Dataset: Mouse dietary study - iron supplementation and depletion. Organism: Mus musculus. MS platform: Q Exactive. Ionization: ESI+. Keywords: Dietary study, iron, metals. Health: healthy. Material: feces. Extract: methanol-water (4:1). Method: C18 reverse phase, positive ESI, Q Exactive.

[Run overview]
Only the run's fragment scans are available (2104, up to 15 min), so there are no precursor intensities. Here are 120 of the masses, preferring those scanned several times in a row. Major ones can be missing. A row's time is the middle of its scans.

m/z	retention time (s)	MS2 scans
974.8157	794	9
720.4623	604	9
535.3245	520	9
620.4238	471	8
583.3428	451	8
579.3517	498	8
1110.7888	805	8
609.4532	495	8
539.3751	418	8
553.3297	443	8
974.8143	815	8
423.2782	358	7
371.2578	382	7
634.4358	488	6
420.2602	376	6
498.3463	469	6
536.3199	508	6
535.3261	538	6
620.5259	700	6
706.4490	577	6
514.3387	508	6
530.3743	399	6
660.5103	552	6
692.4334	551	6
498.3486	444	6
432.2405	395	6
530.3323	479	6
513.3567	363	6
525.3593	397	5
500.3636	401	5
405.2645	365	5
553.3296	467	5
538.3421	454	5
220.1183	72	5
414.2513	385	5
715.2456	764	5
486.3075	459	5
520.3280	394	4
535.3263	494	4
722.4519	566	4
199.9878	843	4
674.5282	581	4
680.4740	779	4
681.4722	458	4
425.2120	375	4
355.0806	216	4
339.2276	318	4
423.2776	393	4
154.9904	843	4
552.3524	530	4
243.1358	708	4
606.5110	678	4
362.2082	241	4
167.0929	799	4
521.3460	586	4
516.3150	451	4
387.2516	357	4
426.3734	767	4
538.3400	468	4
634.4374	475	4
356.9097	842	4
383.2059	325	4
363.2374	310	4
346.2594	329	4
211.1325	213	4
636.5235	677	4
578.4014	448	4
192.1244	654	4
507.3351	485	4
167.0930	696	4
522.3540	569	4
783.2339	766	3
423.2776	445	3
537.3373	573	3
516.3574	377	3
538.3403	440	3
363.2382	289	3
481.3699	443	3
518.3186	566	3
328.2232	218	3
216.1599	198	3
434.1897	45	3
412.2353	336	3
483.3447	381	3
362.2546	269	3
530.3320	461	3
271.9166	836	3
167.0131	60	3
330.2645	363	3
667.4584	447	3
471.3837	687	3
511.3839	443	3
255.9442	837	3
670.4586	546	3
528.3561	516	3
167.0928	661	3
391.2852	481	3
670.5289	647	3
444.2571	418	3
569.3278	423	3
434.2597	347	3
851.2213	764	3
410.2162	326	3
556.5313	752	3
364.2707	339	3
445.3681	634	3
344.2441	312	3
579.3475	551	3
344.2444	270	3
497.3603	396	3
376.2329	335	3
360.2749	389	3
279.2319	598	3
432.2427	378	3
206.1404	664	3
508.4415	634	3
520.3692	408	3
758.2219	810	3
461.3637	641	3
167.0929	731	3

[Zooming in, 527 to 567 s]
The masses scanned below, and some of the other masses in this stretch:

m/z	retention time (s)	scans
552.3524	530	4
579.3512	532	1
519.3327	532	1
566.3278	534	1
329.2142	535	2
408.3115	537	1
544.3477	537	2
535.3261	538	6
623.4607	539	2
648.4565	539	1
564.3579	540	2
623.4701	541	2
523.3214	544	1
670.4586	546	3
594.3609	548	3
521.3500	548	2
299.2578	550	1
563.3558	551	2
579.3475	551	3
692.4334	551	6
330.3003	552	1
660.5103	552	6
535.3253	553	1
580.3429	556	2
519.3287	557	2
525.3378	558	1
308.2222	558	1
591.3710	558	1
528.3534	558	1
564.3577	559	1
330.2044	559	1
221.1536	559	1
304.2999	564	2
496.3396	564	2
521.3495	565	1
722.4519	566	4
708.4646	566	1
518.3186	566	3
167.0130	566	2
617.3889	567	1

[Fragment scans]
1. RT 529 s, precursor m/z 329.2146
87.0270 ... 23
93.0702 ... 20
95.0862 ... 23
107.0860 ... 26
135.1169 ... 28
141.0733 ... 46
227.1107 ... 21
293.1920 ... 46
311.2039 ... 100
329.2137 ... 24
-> Ion formula probably C18H33O3S+.
Annotated peaks:
- 87.0270 C4H7S+
- 93.0702 C7H9+
- 95.0862 C7H11+
- 107.0860 C8H11+
- 135.1169 C10H15+
- 141.0733 C8H13S+
- 227.1107 C12H19O2S+
- 311.2039 C18H31O2S+ (H2O lost)
- 329.2137 C18H33O3S+ (precursor)

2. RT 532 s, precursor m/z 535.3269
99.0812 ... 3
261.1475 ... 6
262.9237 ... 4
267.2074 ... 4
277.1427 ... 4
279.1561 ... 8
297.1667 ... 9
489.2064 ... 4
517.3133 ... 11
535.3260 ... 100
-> Ion formula probably C28H48NaO8+. This scan alone may not settle the call.
Annotated peaks:
- 99.0812 C6H11O+
- 261.1475 C14H22NaO3+
- 277.1427 C14H22NaO4+
- 517.3133 C28H46NaO7+ (H2O lost)
- 535.3260 C28H48NaO8+ (precursor)

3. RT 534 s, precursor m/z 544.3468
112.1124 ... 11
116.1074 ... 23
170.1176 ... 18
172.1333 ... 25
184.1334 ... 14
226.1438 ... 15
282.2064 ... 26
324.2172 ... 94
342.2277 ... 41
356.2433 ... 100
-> Ion formula probably C28H50NO9+. This scan alone may not settle the call.
Annotated peaks:
- 112.1124 C7H14N+
- 116.1074 C6H14NO+
- 170.1176 C9H16NO2+
- 172.1333 C9H18NO2+
- 184.1334 C10H18NO2+
- 226.1438 C12H20NO3+
- 282.2064 C16H28NO3+
- 324.2172 C18H30NO4+
- 342.2277 C18H32NO5+
- 356.2433 C19H34NO5+

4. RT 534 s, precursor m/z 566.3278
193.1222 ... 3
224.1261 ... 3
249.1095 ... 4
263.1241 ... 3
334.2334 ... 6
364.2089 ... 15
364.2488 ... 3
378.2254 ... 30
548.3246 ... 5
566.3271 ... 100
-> Unknown.

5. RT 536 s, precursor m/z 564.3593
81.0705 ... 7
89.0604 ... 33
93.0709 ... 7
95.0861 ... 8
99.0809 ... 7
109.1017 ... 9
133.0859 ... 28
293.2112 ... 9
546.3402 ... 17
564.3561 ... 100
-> Fragments with one fitting formula: 109.1017 C8H13+, 99.0809 C6H11O+, 95.0861 C7H11+, 93.0709 C7H9+, 89.0604 C4H9O2+, 81.0705 C6H9+.

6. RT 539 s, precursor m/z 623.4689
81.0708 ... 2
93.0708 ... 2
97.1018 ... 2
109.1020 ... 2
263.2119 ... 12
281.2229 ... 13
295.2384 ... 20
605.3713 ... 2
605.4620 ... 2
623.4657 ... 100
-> Mass differences fit H2O to 605.4620. Fragments with one fitting formula: 109.1020 C8H13+, 97.1018 C7H13+, 93.0708 C7H9+, 81.0708 C6H9+.

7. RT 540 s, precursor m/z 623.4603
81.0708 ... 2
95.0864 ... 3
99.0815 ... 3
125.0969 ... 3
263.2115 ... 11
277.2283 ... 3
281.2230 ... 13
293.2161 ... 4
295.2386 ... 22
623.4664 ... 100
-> Formula candidates: C42H59N2O2+, score 0.10. Fragments with one fitting formula: 125.0969 C8H13O+, 99.0815 C6H11O+, 95.0864 C7H11+, 81.0708 C6H9+.

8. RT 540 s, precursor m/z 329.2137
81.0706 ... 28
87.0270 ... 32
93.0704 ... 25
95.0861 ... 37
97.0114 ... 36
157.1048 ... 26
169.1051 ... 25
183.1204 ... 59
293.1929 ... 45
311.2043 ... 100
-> The ion is C18H33O3S+.
Annotated peaks:
- 81.0706 C6H9+
- 87.0270 C4H7S+
- 93.0704 C7H9+
- 95.0861 C7H11+
- 97.0114 C5H5S+
- 157.1048 C9H17S+
- 169.1051 C10H17S+
- 183.1204 C11H19S+
- 293.1929 C18H29OS+ (2 H2O lost)
- 311.2043 C18H31O2S+ (H2O lost)

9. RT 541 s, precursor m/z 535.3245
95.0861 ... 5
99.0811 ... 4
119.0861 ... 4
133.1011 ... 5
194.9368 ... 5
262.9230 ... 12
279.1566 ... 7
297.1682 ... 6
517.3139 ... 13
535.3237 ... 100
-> Ion formula probably C28H48NaO8+.
Annotated peaks:
- 95.0861 C7H11+
- 99.0811 C6H11O+
- 119.0861 C9H11+
- 133.1011 C10H13+
- 279.1566 C14H24NaO4+
- 297.1682 C14H26NaO5+
- 517.3139 C28H46NaO7+ (H2O lost)
- 535.3237 C28H48NaO8+ (precursor)

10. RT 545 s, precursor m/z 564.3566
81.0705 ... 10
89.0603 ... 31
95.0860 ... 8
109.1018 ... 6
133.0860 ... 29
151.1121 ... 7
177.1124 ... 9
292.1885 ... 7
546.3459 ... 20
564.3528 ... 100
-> Mass differences fit H2O to 546.3459. Fragments with one fitting formula: 109.1018 C8H13+, 95.0860 C7H11+, 89.0603 C4H9O2+, 81.0705 C6H9+.

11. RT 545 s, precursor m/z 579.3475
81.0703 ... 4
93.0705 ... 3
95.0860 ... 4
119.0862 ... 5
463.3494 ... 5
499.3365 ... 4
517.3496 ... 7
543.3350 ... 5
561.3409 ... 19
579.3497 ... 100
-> Ion formula probably C30H52NaO9+. This scan alone may not settle the call.
Annotated peaks:
- 81.0703 C6H9+
- 93.0705 C7H9+
- 95.0860 C7H11+
- 119.0862 C9H11+
- 517.3496 C29H50NaO6+ (CH2O3 lost)
- 561.3409 C30H50NaO8+ (H2O lost)
- 579.3497 C30H52NaO9+ (precursor)

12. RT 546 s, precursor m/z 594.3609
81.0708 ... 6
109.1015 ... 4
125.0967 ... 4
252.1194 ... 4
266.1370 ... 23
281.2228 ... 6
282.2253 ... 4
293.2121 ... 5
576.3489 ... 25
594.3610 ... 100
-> Formula candidates: C27H52N3O11+, score 0.15. Fragments with one fitting formula: 125.0967 C8H13O+, 109.1015 C8H13+, 81.0708 C6H9+.

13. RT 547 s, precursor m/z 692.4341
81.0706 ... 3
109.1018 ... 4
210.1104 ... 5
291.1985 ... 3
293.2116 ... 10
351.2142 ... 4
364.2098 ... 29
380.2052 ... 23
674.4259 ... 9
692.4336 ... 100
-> Formula candidates: C33H62N3O12+, score 0.09. Mass differences fit H2O to 674.4259. Fragments with one fitting formula: 109.1018 C8H13+, 81.0706 C6H9+.

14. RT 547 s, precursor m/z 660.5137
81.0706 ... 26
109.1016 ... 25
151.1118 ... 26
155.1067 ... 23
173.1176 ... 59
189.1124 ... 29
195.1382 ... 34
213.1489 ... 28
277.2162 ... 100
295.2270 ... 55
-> Fragments with one fitting formula: 109.1016 C8H13+, 81.0706 C6H9+.

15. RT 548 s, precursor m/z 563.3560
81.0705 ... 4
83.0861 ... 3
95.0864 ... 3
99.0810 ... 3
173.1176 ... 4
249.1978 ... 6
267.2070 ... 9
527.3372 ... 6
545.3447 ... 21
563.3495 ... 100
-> Formula candidates: C27H51N2O10+, score 0.31. Mass differences fit 2 H2O to 527.3372. Fragments with one fitting formula: 99.0810 C6H11O+, 95.0864 C7H11+, 83.0861 C6H11+, 81.0705 C6H9+.

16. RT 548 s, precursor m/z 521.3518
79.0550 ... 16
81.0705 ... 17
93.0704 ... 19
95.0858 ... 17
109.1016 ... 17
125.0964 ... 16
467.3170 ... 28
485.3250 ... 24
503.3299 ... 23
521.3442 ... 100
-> Fragments with one fitting formula: 109.1016 C8H13+, 95.0858 C7H11+, 93.0704 C7H9+, 81.0705 C6H9+, 79.0550 C6H7+.

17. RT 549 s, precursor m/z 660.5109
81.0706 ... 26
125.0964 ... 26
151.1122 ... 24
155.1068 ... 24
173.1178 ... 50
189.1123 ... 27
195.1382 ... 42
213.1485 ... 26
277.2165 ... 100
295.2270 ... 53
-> Formula candidates: C40H71NO4P+, score 0.10. Fragments with one fitting formula: 81.0706 C6H9+.

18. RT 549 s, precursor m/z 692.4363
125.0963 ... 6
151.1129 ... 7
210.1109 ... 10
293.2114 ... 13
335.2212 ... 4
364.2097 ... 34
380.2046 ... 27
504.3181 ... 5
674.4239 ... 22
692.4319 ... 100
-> Fragments with one fitting formula: 151.1129 C10H15O+.

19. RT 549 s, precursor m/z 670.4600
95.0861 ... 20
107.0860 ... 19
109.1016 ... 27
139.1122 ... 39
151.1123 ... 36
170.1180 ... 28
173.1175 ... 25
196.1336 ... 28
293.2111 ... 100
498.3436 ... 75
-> Fragments with one fitting formula: 151.1123 C10H15O+, 139.1122 C9H15O+, 109.1016 C8H13+, 107.0860 C8H11+, 95.0861 C7H11+.

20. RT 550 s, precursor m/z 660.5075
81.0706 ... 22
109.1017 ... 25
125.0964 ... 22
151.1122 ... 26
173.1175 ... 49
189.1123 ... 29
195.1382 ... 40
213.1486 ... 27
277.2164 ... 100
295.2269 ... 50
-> Formula candidates: C36H70NO9+, score 0.21. Fragments with one fitting formula: 109.1017 C8H13+, 81.0706 C6H9+.

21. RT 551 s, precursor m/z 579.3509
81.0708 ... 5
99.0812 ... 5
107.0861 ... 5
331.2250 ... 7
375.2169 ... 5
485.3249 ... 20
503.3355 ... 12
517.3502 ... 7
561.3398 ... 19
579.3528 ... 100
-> Ion formula probably C30H52NaO9+.
Annotated peaks:
- 81.0708 C6H9+
- 99.0812 C6H11O+
- 107.0861 C8H11+
- 331.2250 C19H32NaO3+
- 375.2169 C20H32NaO5+
- 485.3249 C28H46NaO5+ (C2H6O4 lost)
- 503.3355 C28H48NaO6+ (C2H4O3 lost)
- 517.3502 C29H50NaO6+ (CH2O3 lost)
- 561.3398 C30H50NaO8+ (H2O lost)
- 579.3528 C30H52NaO9+ (precursor)

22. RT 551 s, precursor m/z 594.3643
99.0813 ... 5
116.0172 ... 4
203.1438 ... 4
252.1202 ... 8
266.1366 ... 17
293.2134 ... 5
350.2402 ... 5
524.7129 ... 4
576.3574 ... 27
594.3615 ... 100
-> Mass differences fit H2O to 576.3574. Fragments with one fitting formula: 99.0813 C6H11O+.

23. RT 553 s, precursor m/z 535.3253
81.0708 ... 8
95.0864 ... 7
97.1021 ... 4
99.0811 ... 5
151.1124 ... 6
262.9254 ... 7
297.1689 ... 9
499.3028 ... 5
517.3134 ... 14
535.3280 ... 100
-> Ion formula probably C30H47O8+. This scan alone may not settle the call.

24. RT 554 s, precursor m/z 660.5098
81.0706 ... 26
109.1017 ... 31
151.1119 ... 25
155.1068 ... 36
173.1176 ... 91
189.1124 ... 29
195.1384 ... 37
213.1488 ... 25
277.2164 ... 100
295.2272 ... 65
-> Fragments with one fitting formula: 109.1017 C8H13+, 81.0706 C6H9+.

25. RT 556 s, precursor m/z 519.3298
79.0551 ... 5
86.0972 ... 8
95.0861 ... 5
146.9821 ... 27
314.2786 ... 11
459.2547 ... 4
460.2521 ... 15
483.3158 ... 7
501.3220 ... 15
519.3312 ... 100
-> Mass differences fit H2O to 501.3220. Fragments with one fitting formula: 95.0861 C7H11+, 86.0972 C5H12N+, 79.0551 C6H7+.

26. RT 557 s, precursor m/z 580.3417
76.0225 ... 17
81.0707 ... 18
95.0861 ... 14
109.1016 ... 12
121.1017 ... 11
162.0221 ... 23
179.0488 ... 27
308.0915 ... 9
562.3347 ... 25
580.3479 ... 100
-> Formula candidates: C30H50N3O6S+, score 0.48. Mass differences fit H2O to 562.3347. Fragments with one fitting formula: 121.1017 C9H13+, 109.1016 C8H13+, 95.0861 C7H11+, 81.0707 C6H9+.

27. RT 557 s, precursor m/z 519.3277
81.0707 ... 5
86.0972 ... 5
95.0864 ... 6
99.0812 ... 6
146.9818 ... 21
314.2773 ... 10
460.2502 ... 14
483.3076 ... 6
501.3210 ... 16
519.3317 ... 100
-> Mass differences fit 2 H2O to 483.3076. Fragments with one fitting formula: 99.0812 C6H11O+, 95.0864 C7H11+, 86.0972 C5H12N+, 81.0707 C6H9+.

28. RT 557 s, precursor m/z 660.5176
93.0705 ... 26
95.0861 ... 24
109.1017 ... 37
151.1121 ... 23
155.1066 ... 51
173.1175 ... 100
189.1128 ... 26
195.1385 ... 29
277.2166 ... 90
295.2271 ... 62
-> Formula candidates: C40H70NO6+, score 0.27. Fragments with one fitting formula: 109.1017 C8H13+, 95.0861 C7H11+, 93.0705 C7H9+.

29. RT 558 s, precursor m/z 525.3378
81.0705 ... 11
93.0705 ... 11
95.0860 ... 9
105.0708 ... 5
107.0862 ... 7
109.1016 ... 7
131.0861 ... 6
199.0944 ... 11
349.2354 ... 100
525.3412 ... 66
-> Formula candidates: C24H49N2O10+, score 0.30. Fragments with one fitting formula: 131.0861 C10H11+, 109.1016 C8H13+, 107.0862 C8H11+, 105.0708 C8H9+, 95.0860 C7H11+, 93.0705 C7H9+, 81.0705 C6H9+.

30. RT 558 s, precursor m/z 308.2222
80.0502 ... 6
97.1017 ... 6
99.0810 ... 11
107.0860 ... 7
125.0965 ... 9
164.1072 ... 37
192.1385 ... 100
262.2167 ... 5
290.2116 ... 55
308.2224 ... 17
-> C18H30NO3+; most likely C18H29NO3 as [M+H]+. No structure assigned.
Possible structures for C18H29NO3 [M+H]+ (probability):
- CCCCCc1ccc(C(=O)CCCCCCCC(=O)O)[nH]1 (in silico) 0.18
- other 0.82
Annotated peaks:
- 80.0502 C5H6N+
- 97.1017 C7H13+
- 99.0810 C6H11O+
- 107.0860 C8H11+
- 125.0965 C8H13O+
- 164.1072 C10H14NO+
- 192.1385 C12H18NO+
- 262.2167 C17H28NO+ (CH2O2 lost)
- 290.2116 C18H28NO2+ (H2O lost)
- 308.2224 C18H30NO3+ (precursor)

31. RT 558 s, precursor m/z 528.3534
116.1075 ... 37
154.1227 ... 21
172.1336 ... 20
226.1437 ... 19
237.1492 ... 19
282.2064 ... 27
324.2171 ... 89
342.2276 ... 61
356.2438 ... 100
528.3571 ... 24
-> Formula candidates: C28H50NO8+, score 0.80. Under C28H50NO8+: fragments: 356.2438 C19H34NO5+, 342.2276 C18H32NO5+, 324.2171 C18H30NO4+, 282.2064 C16H28NO3+, 237.1492 C14H21O3+, 226.1437 C12H20NO3+, 172.1336 C9H18NO2+, 154.1227 C9H16NO+, 116.1075 C6H14NO+.

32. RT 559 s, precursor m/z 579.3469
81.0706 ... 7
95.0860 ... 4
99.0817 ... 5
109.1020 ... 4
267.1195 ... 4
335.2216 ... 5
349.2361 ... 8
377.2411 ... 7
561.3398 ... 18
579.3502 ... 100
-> Mass differences fit H2O to 561.3398. Fragments with one fitting formula: 109.1020 C8H13+, 99.0817 C6H11O+, 95.0860 C7H11+, 81.0706 C6H9+.

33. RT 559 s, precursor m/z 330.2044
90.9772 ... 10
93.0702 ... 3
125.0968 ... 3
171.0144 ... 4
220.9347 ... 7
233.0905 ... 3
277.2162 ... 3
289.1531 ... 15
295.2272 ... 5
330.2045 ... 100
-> Appears at about the same time as scan 30, and the two masses fit one molecule, C18H29NO3, as [M+H]+ there and [M+Na]+ here. So this ion is probably C18H29NNaO3+.

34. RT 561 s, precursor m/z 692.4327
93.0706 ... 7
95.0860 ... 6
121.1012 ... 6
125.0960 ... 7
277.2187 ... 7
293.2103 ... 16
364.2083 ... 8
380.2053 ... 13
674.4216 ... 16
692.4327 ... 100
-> Mass differences fit H2O to 674.4216. Fragments with one fitting formula: 121.1012 C9H13+, 95.0860 C7H11+, 93.0706 C7H9+.

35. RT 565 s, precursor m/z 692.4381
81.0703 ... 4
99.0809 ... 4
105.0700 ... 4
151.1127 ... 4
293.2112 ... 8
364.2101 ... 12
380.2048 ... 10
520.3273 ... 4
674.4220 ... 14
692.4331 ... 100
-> Fragments with one fitting formula: 151.1127 C10H15O+, 105.0700 C8H9+, 99.0809 C6H11O+, 81.0703 C6H9+.

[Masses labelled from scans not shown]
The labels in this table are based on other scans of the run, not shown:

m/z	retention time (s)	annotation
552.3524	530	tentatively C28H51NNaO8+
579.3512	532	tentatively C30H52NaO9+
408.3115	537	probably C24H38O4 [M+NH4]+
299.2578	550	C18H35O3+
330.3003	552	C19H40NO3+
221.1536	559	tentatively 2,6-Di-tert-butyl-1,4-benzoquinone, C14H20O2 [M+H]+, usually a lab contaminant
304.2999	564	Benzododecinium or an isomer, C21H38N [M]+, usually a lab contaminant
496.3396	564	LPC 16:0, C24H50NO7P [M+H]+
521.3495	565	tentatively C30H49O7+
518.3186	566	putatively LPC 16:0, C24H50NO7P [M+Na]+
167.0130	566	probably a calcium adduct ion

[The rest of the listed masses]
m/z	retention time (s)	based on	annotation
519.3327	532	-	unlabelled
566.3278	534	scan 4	unlabelled
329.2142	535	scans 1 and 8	tentatively C18H33O3S+
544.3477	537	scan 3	tentatively C28H50NO9+
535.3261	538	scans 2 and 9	tentatively C28H48NaO8+
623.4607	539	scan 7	unlabelled
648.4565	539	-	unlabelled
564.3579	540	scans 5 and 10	unlabelled
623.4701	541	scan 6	unlabelled
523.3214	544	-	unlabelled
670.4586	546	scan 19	unlabelled
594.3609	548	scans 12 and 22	unlabelled
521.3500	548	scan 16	unlabelled
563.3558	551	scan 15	unlabelled
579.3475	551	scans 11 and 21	tentatively C30H52NaO9+
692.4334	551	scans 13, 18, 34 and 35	unlabelled
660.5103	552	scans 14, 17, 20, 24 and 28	unlabelled
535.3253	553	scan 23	tentatively C30H47O8+
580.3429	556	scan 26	unlabelled
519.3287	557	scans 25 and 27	unlabelled
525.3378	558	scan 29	unlabelled
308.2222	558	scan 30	probably C18H29NO3 [M+H]+
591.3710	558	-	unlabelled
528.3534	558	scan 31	unlabelled
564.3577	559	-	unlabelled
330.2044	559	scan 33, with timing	probably [M+Na]+ of the molecule that gives 308.2222 (C18H29NO3)
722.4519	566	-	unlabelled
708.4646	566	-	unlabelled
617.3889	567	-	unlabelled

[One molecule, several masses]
- At 558 s, 2 masses probably come from one molecule, C18H29NO3: 308.2222 [M+H]+ and 330.2044 [M+Na]+.